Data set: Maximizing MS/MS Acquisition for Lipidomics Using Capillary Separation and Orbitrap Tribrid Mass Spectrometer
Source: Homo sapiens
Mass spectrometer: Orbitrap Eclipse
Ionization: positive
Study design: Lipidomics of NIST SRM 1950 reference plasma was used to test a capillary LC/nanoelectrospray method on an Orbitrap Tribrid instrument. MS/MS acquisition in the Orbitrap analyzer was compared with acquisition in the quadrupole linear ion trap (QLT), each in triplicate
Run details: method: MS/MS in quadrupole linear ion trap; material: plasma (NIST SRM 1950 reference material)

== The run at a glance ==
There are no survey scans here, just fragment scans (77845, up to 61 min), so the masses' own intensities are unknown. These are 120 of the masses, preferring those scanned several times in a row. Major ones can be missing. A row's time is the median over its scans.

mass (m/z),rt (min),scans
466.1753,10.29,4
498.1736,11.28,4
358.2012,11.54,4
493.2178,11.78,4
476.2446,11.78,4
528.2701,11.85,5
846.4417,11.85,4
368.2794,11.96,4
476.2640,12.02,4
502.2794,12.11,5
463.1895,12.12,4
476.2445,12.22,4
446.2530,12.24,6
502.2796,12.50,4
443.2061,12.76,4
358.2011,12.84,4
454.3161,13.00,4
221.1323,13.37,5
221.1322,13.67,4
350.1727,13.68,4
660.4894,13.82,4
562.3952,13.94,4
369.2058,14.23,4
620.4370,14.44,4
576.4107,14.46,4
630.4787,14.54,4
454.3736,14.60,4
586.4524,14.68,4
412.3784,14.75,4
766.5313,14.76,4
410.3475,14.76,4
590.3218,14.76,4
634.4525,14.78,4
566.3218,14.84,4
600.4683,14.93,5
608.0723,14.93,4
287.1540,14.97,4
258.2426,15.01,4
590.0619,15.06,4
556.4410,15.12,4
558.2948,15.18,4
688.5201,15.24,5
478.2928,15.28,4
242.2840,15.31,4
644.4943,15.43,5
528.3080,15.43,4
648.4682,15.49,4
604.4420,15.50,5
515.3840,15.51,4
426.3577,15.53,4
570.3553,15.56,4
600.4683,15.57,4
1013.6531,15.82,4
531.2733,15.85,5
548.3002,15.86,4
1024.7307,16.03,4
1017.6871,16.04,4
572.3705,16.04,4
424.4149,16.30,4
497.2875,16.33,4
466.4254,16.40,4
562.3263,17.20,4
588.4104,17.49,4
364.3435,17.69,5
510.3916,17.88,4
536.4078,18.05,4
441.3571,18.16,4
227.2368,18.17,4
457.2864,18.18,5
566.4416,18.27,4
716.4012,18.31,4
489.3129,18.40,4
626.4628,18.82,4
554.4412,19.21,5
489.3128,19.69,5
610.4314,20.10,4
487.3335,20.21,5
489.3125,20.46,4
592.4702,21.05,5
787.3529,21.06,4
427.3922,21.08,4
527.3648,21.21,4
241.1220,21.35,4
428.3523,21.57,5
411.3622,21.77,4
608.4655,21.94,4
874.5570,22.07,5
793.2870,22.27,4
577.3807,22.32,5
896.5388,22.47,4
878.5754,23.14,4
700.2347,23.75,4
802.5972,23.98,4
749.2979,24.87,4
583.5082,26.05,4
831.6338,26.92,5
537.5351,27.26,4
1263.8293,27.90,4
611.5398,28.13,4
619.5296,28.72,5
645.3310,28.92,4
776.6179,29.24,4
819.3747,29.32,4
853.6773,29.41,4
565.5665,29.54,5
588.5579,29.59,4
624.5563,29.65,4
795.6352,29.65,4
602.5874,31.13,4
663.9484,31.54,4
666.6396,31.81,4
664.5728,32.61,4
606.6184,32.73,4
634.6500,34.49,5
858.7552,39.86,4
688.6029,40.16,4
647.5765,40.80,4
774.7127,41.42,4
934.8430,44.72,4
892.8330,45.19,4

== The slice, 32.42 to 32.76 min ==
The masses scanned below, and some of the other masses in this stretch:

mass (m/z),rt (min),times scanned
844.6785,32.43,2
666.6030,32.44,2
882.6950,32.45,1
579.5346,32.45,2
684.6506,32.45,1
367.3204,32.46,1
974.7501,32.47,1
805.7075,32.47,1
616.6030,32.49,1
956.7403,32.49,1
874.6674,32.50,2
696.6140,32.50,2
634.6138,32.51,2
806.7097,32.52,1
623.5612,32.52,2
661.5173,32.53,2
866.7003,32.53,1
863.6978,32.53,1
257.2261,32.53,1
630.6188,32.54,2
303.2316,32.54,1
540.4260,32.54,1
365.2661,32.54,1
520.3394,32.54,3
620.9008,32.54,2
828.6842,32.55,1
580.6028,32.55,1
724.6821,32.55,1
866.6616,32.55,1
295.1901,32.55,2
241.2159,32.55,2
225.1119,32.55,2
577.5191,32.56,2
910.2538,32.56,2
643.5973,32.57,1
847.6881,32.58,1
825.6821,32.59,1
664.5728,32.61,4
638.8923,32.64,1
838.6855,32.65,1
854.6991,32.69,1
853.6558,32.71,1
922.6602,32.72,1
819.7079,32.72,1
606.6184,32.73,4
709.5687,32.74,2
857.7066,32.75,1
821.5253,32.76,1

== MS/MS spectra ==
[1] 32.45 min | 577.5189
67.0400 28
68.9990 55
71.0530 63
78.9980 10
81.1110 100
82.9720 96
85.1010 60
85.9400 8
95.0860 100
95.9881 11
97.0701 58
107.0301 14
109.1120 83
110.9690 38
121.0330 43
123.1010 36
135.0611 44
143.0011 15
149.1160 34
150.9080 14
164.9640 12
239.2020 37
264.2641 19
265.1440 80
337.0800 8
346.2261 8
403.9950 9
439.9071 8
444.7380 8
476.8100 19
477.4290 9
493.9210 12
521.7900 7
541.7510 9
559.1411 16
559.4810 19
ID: Ion formula probably C37H69O4+.

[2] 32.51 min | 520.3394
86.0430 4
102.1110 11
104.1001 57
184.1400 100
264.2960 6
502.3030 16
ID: Ion formula probably C26H51NO7P+. This scan alone may not settle the call. Some main peaks are unassigned, so the spectrum may be mixed.

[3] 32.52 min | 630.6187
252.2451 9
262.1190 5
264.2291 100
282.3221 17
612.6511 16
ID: Ion formula C42H80NO2+; adduct and structure open. This scan alone may not settle the call. Some main peaks are unassigned, so the spectrum may be mixed.

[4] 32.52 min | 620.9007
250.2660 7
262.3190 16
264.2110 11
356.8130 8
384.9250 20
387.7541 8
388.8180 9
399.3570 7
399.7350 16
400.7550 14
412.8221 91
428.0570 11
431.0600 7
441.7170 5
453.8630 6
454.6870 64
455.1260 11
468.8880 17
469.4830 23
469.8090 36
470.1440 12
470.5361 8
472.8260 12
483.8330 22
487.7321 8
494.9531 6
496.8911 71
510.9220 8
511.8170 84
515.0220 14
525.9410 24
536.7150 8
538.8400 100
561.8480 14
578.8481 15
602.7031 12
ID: Likely inorganic or metal-containing ion. Confidence 0.65.

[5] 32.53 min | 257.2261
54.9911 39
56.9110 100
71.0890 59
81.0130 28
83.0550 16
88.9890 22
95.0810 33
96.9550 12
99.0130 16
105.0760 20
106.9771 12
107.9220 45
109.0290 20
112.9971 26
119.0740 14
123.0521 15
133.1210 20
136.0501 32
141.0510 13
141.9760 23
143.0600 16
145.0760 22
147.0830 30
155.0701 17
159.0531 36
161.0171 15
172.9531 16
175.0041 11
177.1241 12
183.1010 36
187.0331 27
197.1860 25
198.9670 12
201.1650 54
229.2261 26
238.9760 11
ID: Not annotated.

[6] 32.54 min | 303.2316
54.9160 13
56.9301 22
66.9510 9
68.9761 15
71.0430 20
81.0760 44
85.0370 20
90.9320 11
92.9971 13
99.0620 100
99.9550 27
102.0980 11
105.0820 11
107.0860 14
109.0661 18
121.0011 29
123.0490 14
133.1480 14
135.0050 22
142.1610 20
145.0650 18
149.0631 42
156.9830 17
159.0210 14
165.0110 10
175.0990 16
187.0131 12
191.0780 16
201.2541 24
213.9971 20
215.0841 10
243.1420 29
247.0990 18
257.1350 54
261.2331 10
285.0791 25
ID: Ion formula probably C20H31O2+. Some main peaks are unassigned, so the spectrum may be mixed.

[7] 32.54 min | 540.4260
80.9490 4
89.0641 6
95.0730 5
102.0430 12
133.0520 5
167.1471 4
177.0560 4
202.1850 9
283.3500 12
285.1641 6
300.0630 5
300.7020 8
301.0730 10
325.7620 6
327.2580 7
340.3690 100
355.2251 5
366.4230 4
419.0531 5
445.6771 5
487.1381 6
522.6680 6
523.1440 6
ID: Ion formula probably C31H58NO6+. Confidence 0.57.

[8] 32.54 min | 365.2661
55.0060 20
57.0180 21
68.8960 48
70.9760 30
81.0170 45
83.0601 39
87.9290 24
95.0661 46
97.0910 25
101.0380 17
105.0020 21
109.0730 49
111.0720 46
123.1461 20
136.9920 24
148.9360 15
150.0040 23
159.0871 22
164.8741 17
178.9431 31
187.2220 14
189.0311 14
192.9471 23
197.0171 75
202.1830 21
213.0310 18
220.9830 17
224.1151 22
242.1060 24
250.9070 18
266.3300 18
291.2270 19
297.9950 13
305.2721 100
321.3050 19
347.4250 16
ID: Not annotated.

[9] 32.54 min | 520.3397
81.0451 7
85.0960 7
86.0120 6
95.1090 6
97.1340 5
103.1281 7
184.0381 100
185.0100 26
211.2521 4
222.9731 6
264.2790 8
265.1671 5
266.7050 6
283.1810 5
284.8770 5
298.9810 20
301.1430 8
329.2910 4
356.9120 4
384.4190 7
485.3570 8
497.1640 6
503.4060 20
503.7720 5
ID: Ion formula probably C26H51NO7P+. Confidence 0.54.
Peak assignments:
m/z 184.0381 C11H6NO2+

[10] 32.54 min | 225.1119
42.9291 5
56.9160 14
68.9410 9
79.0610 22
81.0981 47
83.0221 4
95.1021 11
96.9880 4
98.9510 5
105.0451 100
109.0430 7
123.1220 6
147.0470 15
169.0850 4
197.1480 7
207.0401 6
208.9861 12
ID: Ion formula C12H17O4+; adduct and structure open. This scan alone may not settle the call.

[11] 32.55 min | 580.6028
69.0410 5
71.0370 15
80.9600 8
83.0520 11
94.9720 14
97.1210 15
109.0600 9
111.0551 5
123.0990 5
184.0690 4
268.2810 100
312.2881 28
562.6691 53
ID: Ion formula probably C38H78NO2+. Some main peaks are unassigned, so the spectrum may be mixed.

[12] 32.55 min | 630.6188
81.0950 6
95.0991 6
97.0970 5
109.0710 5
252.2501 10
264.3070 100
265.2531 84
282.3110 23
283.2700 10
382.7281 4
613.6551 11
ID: Ion formula C42H80NO2+; adduct and structure open. This scan alone may not settle the call. Some main peaks are unassigned, so the spectrum may be mixed.

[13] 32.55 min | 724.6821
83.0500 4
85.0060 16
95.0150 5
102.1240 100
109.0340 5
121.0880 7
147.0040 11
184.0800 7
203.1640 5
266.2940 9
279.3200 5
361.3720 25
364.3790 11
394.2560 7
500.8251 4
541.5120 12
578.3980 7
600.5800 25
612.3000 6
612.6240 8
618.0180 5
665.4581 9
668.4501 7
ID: Ion formula probably C45H90NO5+. Some main peaks are unassigned, so the spectrum may be mixed.

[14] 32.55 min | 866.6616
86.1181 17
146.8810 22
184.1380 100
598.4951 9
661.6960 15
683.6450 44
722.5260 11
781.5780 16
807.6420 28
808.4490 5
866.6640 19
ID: Ion formula probably C48H94NNaO8P+. This ion alone may not settle the call.

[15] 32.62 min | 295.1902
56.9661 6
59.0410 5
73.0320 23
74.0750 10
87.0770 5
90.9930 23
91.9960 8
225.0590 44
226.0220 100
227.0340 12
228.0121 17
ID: Likely siloxane background ion. This scan alone may not settle the call. Confidence 0.93.

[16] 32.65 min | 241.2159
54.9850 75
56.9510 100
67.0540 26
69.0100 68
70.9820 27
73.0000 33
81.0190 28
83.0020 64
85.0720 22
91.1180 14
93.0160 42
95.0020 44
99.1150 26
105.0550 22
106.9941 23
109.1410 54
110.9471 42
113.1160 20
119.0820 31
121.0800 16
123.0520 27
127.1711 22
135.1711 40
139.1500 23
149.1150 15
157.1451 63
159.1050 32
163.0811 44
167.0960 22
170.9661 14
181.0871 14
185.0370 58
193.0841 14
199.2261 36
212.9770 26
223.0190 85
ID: Unassigned.

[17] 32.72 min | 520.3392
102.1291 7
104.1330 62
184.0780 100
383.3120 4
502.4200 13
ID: Ion formula probably C26H51NO7P+. Some main peaks are unassigned, so the spectrum may be mixed.

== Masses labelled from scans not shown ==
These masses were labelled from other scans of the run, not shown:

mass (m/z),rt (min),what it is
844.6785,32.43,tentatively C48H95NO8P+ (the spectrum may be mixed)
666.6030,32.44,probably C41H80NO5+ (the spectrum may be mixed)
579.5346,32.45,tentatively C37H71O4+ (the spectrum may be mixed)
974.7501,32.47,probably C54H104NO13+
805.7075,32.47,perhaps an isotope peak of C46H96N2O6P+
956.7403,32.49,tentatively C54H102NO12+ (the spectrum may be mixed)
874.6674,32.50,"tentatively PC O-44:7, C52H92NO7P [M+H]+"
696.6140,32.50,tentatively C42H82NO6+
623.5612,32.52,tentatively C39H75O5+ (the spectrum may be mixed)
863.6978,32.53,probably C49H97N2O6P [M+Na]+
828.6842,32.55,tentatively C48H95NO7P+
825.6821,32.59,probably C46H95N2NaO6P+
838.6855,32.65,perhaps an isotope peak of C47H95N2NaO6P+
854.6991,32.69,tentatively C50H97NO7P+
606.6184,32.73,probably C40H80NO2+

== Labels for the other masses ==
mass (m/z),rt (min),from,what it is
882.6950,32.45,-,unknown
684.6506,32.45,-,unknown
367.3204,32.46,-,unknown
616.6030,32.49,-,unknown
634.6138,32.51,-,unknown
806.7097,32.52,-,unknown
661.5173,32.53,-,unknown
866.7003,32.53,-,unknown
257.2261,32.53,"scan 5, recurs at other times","unknown (perhaps background, or a peak's tail)"
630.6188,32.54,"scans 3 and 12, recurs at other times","probably C42H80NO2+ (the spectrum may be mixed) (perhaps background, or a peak's tail)"
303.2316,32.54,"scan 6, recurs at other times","tentatively C20H31O2+ (the spectrum may be mixed) (perhaps background, or a peak's tail)"
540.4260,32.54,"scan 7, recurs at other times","tentatively C31H58NO6+ (perhaps background, or a peak's tail)"
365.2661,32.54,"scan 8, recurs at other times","unknown (perhaps background, or a peak's tail)"
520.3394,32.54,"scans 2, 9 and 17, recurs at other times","tentatively C26H51NO7P+ (the spectrum may be mixed) (perhaps background, or a peak's tail)"
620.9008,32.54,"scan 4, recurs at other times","probably an inorganic or metal-containing ion (perhaps background, or a peak's tail)"
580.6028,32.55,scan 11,tentatively C38H78NO2+ (the spectrum may be mixed)
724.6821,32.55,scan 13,tentatively C45H90NO5+ (the spectrum may be mixed)
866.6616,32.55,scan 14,tentatively C48H94NNaO8P+
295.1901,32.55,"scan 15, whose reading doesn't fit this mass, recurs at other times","unknown (perhaps background, or a peak's tail)"
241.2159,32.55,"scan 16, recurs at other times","unknown (perhaps background, or a peak's tail)"
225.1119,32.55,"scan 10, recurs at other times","probably C12H17O4+ (perhaps background, or a peak's tail)"
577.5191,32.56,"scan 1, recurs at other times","tentatively C37H69O4+ (perhaps background, or a peak's tail)"
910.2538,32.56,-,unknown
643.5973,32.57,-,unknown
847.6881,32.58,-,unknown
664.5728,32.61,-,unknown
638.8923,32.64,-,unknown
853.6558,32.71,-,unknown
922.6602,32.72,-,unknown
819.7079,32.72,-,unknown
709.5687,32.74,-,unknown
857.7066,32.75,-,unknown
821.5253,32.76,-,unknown